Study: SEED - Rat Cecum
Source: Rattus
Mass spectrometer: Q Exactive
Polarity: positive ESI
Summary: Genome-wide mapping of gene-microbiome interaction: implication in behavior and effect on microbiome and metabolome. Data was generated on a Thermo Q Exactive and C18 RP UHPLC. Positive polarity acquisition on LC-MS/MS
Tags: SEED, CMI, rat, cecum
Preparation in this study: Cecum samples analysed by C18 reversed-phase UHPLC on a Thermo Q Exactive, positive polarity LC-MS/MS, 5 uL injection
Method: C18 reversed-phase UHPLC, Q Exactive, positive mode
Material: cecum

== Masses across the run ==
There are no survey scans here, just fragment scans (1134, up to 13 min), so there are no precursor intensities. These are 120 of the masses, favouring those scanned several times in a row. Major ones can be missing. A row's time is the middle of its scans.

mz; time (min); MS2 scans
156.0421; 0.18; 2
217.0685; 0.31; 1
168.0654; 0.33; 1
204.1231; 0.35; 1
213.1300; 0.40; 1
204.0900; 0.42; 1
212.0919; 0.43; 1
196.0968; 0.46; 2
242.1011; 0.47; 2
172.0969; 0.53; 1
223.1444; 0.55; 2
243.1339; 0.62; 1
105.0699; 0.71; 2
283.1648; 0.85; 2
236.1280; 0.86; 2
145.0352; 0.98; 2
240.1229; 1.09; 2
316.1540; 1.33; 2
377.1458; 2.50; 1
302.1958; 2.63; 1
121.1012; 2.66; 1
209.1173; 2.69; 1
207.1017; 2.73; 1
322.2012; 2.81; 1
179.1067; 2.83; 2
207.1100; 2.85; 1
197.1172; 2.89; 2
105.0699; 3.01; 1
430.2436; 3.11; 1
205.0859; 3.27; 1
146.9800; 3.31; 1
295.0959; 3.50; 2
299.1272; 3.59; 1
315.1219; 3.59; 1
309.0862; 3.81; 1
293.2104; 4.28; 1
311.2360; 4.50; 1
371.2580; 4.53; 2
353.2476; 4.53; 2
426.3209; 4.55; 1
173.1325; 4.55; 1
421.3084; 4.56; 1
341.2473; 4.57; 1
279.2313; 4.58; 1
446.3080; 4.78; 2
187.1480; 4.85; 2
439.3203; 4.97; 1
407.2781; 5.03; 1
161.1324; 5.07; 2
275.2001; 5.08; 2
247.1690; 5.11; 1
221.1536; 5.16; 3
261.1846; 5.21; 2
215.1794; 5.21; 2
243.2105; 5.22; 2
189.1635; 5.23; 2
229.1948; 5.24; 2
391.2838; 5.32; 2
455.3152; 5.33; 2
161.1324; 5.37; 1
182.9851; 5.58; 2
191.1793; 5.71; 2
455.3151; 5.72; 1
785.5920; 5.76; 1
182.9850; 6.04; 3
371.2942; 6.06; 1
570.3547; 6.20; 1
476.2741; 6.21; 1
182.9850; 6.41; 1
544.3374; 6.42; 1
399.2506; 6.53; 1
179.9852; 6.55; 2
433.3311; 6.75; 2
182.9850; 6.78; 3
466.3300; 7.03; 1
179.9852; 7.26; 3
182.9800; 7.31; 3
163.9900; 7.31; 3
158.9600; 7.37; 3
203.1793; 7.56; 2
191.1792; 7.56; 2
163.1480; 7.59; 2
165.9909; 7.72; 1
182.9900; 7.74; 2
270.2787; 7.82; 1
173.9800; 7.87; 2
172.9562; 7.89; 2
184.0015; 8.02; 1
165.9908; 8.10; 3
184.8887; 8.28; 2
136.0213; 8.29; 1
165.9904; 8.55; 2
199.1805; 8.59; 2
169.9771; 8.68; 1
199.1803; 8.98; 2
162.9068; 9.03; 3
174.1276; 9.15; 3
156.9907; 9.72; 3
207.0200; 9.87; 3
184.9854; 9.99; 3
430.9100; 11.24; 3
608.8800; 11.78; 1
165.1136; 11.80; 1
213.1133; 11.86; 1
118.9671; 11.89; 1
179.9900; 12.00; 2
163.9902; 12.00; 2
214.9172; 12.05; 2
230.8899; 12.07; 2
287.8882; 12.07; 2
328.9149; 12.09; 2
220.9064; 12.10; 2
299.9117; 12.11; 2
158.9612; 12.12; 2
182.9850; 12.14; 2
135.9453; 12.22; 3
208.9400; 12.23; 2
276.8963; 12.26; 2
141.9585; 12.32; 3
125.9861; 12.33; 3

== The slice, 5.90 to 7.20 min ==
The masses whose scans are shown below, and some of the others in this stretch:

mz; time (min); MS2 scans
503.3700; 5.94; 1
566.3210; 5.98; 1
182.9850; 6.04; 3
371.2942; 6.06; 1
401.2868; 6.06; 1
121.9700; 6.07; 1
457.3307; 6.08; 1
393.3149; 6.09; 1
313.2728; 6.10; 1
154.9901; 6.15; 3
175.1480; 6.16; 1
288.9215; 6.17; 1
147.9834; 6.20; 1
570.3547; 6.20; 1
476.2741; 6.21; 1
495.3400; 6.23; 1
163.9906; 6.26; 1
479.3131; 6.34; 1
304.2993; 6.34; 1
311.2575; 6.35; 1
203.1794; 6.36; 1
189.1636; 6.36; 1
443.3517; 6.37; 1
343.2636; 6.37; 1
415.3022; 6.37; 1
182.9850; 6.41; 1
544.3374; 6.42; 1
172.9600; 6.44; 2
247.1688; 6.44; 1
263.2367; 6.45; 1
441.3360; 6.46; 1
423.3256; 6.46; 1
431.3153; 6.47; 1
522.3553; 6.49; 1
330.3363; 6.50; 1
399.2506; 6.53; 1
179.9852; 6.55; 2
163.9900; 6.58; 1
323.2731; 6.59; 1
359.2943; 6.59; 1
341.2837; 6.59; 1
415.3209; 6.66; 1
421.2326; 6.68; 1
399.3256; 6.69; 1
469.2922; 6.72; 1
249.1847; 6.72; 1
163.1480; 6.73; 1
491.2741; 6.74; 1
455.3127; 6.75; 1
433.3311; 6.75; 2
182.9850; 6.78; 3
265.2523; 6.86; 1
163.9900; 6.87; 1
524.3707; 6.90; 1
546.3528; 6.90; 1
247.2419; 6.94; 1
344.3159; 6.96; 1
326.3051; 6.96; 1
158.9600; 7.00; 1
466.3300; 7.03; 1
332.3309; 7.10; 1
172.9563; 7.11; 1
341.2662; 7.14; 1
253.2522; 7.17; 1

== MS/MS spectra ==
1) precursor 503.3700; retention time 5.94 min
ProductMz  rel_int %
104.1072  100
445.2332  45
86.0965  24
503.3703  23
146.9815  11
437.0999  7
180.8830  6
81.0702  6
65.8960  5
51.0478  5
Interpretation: Small ions: 104.1072 C5H14NO+, 86.0965 C5H12N+, 81.0702 C6H9+. Commonly read as 104.1072 (choline), 86.0965 (leucine or isoleucine immonium), though other structures fit. Formula: undetermined. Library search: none.

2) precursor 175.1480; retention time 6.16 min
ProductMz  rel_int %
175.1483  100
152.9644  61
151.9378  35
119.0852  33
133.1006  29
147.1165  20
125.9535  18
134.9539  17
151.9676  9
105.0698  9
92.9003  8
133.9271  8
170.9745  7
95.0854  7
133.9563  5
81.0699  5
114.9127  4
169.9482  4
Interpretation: Tentative composition C13H19+.

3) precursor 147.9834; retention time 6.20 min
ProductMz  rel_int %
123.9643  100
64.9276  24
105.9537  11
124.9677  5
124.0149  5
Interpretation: Likely inorganic or metal-containing ion.

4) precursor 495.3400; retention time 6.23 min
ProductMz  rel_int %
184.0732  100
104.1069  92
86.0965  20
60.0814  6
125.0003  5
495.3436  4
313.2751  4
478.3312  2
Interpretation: Small ions: 104.1069 C5H14NO+, 86.0965 C5H12N+. Commonly read as 104.1069 (choline), though other structures fit. Formula: undetermined. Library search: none.

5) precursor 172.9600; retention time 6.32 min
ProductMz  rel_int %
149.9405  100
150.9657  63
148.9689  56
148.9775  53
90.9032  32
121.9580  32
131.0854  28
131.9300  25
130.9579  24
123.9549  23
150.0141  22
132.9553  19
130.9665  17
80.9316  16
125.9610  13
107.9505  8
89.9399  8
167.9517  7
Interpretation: Likely inorganic or metal-containing ion.

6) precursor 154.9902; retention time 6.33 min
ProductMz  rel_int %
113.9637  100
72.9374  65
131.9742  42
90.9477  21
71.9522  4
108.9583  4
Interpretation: Likely inorganic or metal-containing ion.

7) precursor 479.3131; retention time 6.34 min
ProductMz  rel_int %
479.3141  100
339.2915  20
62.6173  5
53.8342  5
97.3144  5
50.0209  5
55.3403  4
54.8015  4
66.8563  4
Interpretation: The ion is C29H44NaO4+. Another ion of the same compound would help confirm this.

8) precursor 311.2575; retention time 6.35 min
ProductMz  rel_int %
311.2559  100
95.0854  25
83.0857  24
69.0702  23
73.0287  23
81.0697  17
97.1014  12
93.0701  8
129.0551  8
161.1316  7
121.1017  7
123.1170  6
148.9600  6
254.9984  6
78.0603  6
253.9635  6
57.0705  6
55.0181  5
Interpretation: Tentative formulas, best first: C19H35O3+ 0.86. Assuming C19H35O3+: assigned product ions: 161.1316 C12H17+, 129.0551 C6H9O3+, 123.1170 C9H15+, 121.1017 C9H13+, 97.1014 C7H13+, 95.0854 C7H11+, 93.0701 C7H9+, 83.0857 C6H11+, 81.0697 C6H9+, 73.0287 C3H5O2+, 69.0702 C5H9+, 57.0705 C4H9+, 55.0181 C3H3O+. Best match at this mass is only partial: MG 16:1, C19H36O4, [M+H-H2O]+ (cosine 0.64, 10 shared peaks).

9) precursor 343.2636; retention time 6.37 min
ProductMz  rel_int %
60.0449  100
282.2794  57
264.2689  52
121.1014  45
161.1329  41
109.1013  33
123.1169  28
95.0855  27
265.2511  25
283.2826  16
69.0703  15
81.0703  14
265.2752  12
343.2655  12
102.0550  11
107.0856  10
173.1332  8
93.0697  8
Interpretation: The ion is C23H35O2+. A better scan would help confirm this.

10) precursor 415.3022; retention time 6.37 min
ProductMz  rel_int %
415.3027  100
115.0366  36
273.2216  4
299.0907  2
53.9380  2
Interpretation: Tentative composition C21H44NaO6+. A better scan would help confirm this.
Annotated peaks:
115.0366 C3H8NaO3+
273.2216 C19H29O+
415.3027 C21H44NaO6+ (precursor)

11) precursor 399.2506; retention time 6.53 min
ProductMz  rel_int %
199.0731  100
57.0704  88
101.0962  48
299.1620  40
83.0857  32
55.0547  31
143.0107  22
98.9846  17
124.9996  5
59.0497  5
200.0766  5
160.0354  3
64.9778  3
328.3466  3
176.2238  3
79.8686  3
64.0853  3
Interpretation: Best structure, with high confidence: Tri(butoxyethyl)phosphate, CCCCOCCOP(=O)(OCCOCCCC)OCCOCCCC (C18H39O7P, [M+H]+). Likely class: Organic phosphoric acids and derivatives.
Annotated peaks:
55.0547 C4H7+
57.0704 C4H9+ (*CCCC)
59.0497 C3H7O+
83.0857 C6H11+
98.9846 H4O4P+
101.0962 C6H13O+ (*CCOCCCC)
124.9996 C2H6O4P+
143.0107 C2H8O5P+
199.0731 C6H16O5P+
299.1620 C12H28O6P+ (*OP(=O)(OCCOCCCC)OCCOCCCC)
Chance of each structure for C18H39O7P [M+H]+:
0.97 Tri(butoxyethyl)phosphate, CCCCOCCOP(=O)(OCCOCCCC)OCCOCCCC
0.03 other

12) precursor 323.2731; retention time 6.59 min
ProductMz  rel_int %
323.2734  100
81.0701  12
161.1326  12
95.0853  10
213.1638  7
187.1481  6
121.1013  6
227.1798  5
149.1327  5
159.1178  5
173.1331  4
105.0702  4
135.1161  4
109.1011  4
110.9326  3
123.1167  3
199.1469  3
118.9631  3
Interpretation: The ion is C24H35+.
Annotated peaks:
81.0701 C6H9+
95.0853 C7H11+
105.0702 C8H9+
109.1011 C8H13+
121.1013 C9H13+
123.1167 C9H15+
135.1161 C10H15+
149.1327 C11H17+
159.1178 C12H15+
161.1326 C12H17+
173.1331 C13H17+
187.1481 C14H19+
213.1638 C16H21+
227.1798 C17H23+ loss of C7H12
323.2734 C24H35+ (precursor)

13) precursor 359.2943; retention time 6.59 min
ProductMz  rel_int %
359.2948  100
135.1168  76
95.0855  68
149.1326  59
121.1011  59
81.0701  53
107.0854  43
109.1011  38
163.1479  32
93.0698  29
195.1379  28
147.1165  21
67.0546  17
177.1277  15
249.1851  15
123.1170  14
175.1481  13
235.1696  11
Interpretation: Level 2: Lithocholic acid | C24H40O3 | [M+H-H2O]+ | CC(CCC(=O)O)C1CCC2C3CCC4CC(O)CCC4(C)C3CCC12C. Compound class: Lipids and lipid-like molecules / Steroids and steroid derivatives.
Annotated peaks:
67.0546 C5H7+
81.0701 C6H9+
93.0698 C7H9+
95.0855 C7H11+
107.0854 C8H11+
109.1011 C8H13+
121.1011 C9H13+
123.1170 C9H15+
135.1168 C10H15+
147.1165 C11H15+
149.1326 C11H17+
163.1479 C12H19+
175.1481 C13H19+
177.1277 C12H17O+
195.1379 C12H19O2+
235.1696 C15H23O2+
249.1851 C16H25O2+
359.2948 C24H39O2+ (precursor)

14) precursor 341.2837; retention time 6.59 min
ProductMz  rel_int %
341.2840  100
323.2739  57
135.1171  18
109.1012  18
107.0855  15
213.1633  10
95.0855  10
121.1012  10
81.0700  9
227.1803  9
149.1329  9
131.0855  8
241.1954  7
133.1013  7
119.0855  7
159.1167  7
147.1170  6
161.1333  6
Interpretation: Appears at about the same time as scan 13, and the two masses fit one molecule, C24H40O3, as [M+H-H2O]+ there and [M+H-2H2O]+ here. So this ion is probably C24H37O+.
Annotated peaks:
81.0700 C6H9+
95.0855 C7H11+
107.0855 C8H11+
109.1012 C8H13+
119.0855 C9H11+
121.1012 C9H13+
131.0855 C10H11+
133.1013 C10H13+
135.1171 C10H15+
147.1170 C11H15+
149.1329 C11H17+
159.1167 C12H15+
161.1333 C12H17+
213.1633 C16H21+
227.1803 C17H23+
241.1954 C18H25+
323.2739 C24H35+ loss of H2O
341.2840 C24H37O+ (precursor)
Chance of each structure:
0.04 CC(CCC=O)C1CCC2C3CCC4CC(O)CCC4(C)C3=CCC12C as [M+H-H2O]+
0.03 CC(=O)CCCC1CCC2C3CC=C4CC(O)CCC4(C)C3CCC12C as [M+H-H2O]+
0.03 Lithocholic acid, CC(CCC(=O)O)C1CCC2C3CCC4CC(O)CCC4(C)C3CCC12C as [M+H-2H2O]+
0.90 other

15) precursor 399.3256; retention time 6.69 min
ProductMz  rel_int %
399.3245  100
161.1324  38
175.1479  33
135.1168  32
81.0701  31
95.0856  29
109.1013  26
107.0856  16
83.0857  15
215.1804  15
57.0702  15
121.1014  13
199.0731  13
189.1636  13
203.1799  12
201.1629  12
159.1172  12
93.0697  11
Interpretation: The ion is C27H43O2+. Likely class: Steroids and steroid derivatives.
Annotated peaks:
57.0702 C4H9+
81.0701 C6H9+
83.0857 C6H11+
93.0697 C7H9+
95.0856 C7H11+
107.0856 C8H11+
109.1013 C8H13+
121.1014 C9H13+
135.1168 C10H15+
159.1172 C12H15+
161.1324 C12H17+
175.1479 C13H19+
189.1636 C14H21+
201.1629 C15H21+
203.1799 C15H23+
399.3245 C27H43O2+ (precursor)
Chance of each structure:
0.07 3-hydroxy-5-cholestenoic acid, CC(CCCC(C)C1CCC2C3CC=C4CC(O)CCC4(C)C3CCC12C)C(=O)O as [M+H-H2O]+
0.06 3beta,7beta-Dihydroxy-5beta-cholestan-26-oic acid, CC(CCCC(C)C1CCC2C3C(O)CC4CC(O)CCC4(C)C3CCC12C)C(=O)O as [M+H-2H2O]+
0.87 other

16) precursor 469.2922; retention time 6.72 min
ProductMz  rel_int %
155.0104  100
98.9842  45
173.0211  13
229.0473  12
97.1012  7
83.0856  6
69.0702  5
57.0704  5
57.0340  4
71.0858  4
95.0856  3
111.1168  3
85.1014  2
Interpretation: Lipid LPG O-16:1 (C22H45O8P, [M+H]+); chains and positions are not fixed.
Annotated peaks:
57.0340 C3H5O+
57.0704 C4H9+
69.0702 C5H9+
83.0856 C6H11+
97.1012 C7H13+
98.9842 H4O4P+
155.0104 C3H8O5P+
173.0211 C3H10O6P+
229.0473 C6H14O7P+

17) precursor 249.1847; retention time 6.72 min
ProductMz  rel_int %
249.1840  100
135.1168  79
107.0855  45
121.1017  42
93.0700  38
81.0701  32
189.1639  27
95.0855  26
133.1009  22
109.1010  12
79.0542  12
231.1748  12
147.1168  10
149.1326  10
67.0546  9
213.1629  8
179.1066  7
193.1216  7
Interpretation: The ion is C16H25O2+.
Annotated peaks:
67.0546 C5H7+
79.0542 C6H7+
81.0701 C6H9+
93.0700 C7H9+
95.0855 C7H11+
107.0855 C8H11+
109.1010 C8H13+
121.1017 C9H13+
133.1009 C10H13+
135.1168 C10H15+
147.1168 C11H15+
149.1326 C11H17+
179.1066 C11H15O2+ loss of C5H10
189.1639 C14H21+ loss of C2H4O2
193.1216 C12H17O2+ loss of C4H8
213.1629 C16H21+ loss of 2 H2O
231.1748 C16H23O+ loss of H2O
249.1840 C16H25O2+ (precursor)

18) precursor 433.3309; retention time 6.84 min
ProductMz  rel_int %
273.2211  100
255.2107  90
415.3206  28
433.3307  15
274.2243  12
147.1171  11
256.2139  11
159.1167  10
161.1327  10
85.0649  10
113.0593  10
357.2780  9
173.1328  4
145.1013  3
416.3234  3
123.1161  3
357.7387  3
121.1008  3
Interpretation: The ion is C27H45O4+.
Annotated peaks:
85.0649 C5H9O+
113.0593 C6H9O2+
147.1171 C11H15+
159.1167 C12H15+
161.1327 C12H17+
173.1328 C13H17+
255.2107 C19H27+
273.2211 C19H29O+
357.2780 C24H37O2+ loss of C3H8O2
415.3206 C27H43O3+ loss of H2O
433.3307 C27H45O4+ (precursor)

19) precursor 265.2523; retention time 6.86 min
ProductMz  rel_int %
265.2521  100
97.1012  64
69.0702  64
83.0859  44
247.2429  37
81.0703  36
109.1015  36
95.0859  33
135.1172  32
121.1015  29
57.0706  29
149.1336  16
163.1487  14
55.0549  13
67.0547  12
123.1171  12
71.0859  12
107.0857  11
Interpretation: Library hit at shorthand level: FA 18:1 | C18H34O2 | [M+H-H2O]+. Class: fatty acid.
Annotated peaks:
55.0549 C4H7+
57.0706 C4H9+
67.0547 C5H7+
69.0702 C5H9+
71.0859 C5H11+
81.0703 C6H9+
83.0859 C6H11+
95.0859 C7H11+
97.1012 C7H13+
107.0857 C8H11+
109.1015 C8H13+
121.1015 C9H13+
123.1171 C9H15+
135.1172 C10H15+
163.1487 C12H19+
247.2429 C18H31+ loss of H2O
265.2521 C18H33O+ (precursor)

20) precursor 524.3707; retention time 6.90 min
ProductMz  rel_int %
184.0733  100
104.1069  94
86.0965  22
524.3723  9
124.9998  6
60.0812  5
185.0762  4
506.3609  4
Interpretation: LPC 18:0, C26H54NO7P, [M+H]+; lysophosphatidylcholine by its class-specific fragments.
Annotated peaks:
60.0812 C3H10N+
86.0965 C5H12N+
104.1069 C5H14NO+
124.9998 C2H6O4P+
184.0733 C5H15NO4P+
524.3723 C26H55NO7P+ (precursor)

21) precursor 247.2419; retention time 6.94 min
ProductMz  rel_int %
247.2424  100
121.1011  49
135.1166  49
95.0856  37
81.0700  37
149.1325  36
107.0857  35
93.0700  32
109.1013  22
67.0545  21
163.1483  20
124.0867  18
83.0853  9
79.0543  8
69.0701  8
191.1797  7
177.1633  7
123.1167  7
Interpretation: Comes out with scan 19, and the two masses fit one molecule, C18H34O2, as [M+H-H2O]+ there and [M+H-2H2O]+ here. So this ion is probably C18H31+.
Annotated peaks:
67.0545 C5H7+
69.0701 C5H9+
79.0543 C6H7+
81.0700 C6H9+
83.0853 C6H11+
93.0700 C7H9+
95.0856 C7H11+
107.0857 C8H11+
109.1013 C8H13+
121.1011 C9H13+
123.1167 C9H15+
135.1166 C10H15+
149.1325 C11H17+ loss of C7H14
163.1483 C12H19+ loss of C6H12
177.1633 C13H21+ loss of C5H10
191.1797 C14H23+ loss of C4H8
247.2424 C18H31+ (precursor)

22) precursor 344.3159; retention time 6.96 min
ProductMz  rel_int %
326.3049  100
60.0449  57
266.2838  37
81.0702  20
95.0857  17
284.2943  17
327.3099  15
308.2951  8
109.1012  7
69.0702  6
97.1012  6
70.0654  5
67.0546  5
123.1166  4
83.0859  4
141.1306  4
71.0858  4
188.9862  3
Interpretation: Lipid Cer 20:0;O2 (C20H41NO3, [M+H]+); chains and positions are not fixed.
Annotated peaks:
60.0449 C2H6NO+
67.0546 C5H7+
69.0702 C5H9+
70.0654 C4H8N+
81.0702 C6H9+
95.0857 C7H11+
97.1012 C7H13+
109.1012 C8H13+
266.2838 C18H36N+ loss of C2H6O3
284.2943 C18H38NO+ loss of C2H4O2
308.2951 C20H38NO+ loss of 2 H2O
326.3049 C20H40NO2+ loss of H2O

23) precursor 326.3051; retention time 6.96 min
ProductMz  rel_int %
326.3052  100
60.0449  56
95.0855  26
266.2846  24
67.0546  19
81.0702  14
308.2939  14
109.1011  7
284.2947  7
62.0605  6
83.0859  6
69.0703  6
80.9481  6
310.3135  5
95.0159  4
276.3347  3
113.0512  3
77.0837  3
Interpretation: Appears at about the same time as scan 22, and the two masses fit one molecule, C20H41NO3, as [M+H]+ there and [M+H-H2O]+ here. That would make the ion C20H40NO2+.
Annotated peaks:
60.0449 C2H6NO+
62.0605 C2H8NO+
67.0546 C5H7+
69.0703 C5H9+
81.0702 C6H9+
83.0859 C6H11+
95.0855 C7H11+
109.1011 C8H13+
266.2846 C18H36N+ loss of C2H4O2
284.2947 C18H38NO+ loss of C2H2O
308.2939 C20H38NO+ loss of H2O
326.3052 C20H40NO2+ (precursor)

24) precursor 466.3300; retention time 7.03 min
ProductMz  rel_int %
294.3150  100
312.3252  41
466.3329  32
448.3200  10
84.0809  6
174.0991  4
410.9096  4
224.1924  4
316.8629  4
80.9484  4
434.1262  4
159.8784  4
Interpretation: Likely formula C23H48NO6P ([M+H]+, ion C23H49NO6P+). Likely class: Glycerophospholipids.
Annotated peaks:
84.0809 C5H10N+
294.3150 C20H40N+
312.3252 C20H42NO+
448.3200 C23H47NO5P+ loss of H2O
466.3329 C23H49NO6P+ (precursor)

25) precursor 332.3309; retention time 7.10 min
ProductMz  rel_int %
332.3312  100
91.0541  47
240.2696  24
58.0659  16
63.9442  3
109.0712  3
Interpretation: [M]+ of C23H42N: Benzyl-dimethyl-tetradecylammonium, CCCCCCCCCCCCCC[N+](C)(C)Cc1ccccc1, or an isomer much like it. Likely class: Benzene and substituted derivatives.
Annotated peaks:
58.0659 C3H8N+
91.0541 C7H7+
332.3312 C23H42N+ (precursor)

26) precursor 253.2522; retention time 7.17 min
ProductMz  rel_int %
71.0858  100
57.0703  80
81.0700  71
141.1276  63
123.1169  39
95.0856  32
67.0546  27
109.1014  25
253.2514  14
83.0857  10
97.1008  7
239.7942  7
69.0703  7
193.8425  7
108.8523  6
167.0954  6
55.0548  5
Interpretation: The ion is C17H33O+. Likely class: Fatty Acyls.
Annotated peaks:
55.0548 C4H7+
57.0703 C4H9+
67.0546 C5H7+
69.0703 C5H9+
71.0858 C5H11+
81.0700 C6H9+
83.0857 C6H11+
95.0856 C7H11+
97.1008 C7H13+
109.1014 C8H13+
123.1169 C9H15+
141.1276 C9H17O+
253.2514 C17H33O+ (precursor)

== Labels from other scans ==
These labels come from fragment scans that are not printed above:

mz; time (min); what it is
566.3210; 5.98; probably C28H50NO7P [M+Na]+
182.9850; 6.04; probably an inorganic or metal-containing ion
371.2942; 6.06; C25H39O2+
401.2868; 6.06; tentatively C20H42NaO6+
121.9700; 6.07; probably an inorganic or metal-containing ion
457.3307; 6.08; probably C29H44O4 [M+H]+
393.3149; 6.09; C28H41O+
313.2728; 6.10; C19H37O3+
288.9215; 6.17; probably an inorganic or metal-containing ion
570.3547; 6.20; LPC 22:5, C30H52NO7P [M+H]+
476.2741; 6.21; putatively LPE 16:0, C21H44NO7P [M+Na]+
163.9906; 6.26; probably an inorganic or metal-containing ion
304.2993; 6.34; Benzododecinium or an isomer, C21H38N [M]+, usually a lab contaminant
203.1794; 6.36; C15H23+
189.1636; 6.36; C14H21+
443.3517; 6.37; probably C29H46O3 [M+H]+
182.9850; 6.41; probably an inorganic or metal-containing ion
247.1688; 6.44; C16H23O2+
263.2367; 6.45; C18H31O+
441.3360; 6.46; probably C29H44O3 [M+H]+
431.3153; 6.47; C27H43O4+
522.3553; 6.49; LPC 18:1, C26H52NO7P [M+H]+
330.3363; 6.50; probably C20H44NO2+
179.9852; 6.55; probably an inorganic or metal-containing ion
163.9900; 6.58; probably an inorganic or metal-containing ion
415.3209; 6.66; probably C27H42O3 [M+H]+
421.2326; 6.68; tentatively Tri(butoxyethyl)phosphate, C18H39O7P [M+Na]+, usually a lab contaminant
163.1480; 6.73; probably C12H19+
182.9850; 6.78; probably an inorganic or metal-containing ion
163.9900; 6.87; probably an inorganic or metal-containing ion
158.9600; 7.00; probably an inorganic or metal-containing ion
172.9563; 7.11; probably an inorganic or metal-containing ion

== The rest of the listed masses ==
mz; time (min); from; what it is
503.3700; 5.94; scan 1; unknown
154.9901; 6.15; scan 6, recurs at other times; probably an inorganic or metal-containing ion (perhaps background, or a peak's tail)
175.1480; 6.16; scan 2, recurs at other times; tentatively C13H19+ (perhaps background, or a peak's tail)
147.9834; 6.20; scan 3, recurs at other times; probably an inorganic or metal-containing ion (perhaps background, or a peak's tail)
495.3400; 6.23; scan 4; unknown
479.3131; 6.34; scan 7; probably C29H44NaO4+
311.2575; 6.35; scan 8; unknown
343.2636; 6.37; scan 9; probably C23H35O2+
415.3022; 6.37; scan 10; tentatively C21H44NaO6+
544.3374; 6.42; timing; probably [M+Na]+ of the molecule that gives 522.3553 (LPC 18:1)
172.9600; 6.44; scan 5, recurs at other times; probably an inorganic or metal-containing ion (perhaps background, or a peak's tail)
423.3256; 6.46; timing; probably [M+H-H2O]+ of the molecule that gives 441.3360 (C29H44O3)
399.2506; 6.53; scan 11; Tri(butoxyethyl)phosphate, C18H39O7P [M+H]+, usually a lab contaminant
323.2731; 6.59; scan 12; C24H35+
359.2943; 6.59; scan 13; putatively Lithocholic acid, C24H40O3 [M+H-H2O]+
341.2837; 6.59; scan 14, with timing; probably [M+H-2H2O]+ of the molecule that gives 359.2943 (putatively Lithocholic acid)
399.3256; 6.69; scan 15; C27H43O2+
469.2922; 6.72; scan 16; LPG O-16:1, C22H45O8P [M+H]+
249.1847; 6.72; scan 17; C16H25O2+
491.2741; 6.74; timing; probably [M+Na]+ of the molecule that gives 469.2922 (LPG O-16:1)
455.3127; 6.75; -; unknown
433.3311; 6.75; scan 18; C27H45O4+
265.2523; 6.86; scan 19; putatively FA 18:1, C18H34O2 [M+H-H2O]+
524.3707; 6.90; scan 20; LPC 18:0, C26H54NO7P [M+H]+
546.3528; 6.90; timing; probably [M+Na]+ of the molecule that gives 524.3707 (LPC 18:0)
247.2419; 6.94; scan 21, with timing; probably [M+H-2H2O]+ of the molecule that gives 265.2523 (putatively FA 18:1)
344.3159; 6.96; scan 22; Cer 20:0;O2, C20H41NO3 [M+H]+
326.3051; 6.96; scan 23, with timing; probably [M+H-H2O]+ of the molecule that gives 344.3159 (Cer 20:0;O2)
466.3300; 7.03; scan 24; probably C23H48NO6P [M+H]+
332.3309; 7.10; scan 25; Benzyl-dimethyl-tetradecylammonium or an isomer, C23H42N [M]+, usually a lab contaminant
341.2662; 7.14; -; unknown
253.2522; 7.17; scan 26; C17H33O+

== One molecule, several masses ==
- At 6.46 min, 2 masses probably come from one molecule, C29H44O3: 441.3360 [M+H]+ and 423.3256 [M+H-H2O]+.
- At 6.49 min, 2 masses probably come from one molecule, LPC 18:1 (C26H52NO7P): 522.3553 [M+H]+ and 544.3374 [M+Na]+.
- At 6.59 min, 2 masses probably come from one molecule, putatively Lithocholic acid (C24H40O3): 359.2943 [M+H-H2O]+ and 341.2837 [M+H-2H2O]+.
- At 6.72 min, 2 masses probably come from one molecule, LPG O-16:1 (C22H45O8P): 469.2922 [M+H]+ and 491.2741 [M+Na]+.
- At 6.86 min, 2 masses probably come from one molecule, putatively FA 18:1 (C18H34O2): 265.2523 [M+H-H2O]+ and 247.2419 [M+H-2H2O]+.
- At 6.90 min, 2 masses probably come from one molecule, LPC 18:0 (C26H54NO7P): 524.3707 [M+H]+ and 546.3528 [M+Na]+.
- At 6.96 min, 2 masses probably come from one molecule, Cer 20:0;O2 (C20H41NO3): 344.3159 [M+H]+ and 326.3051 [M+H-H2O]+.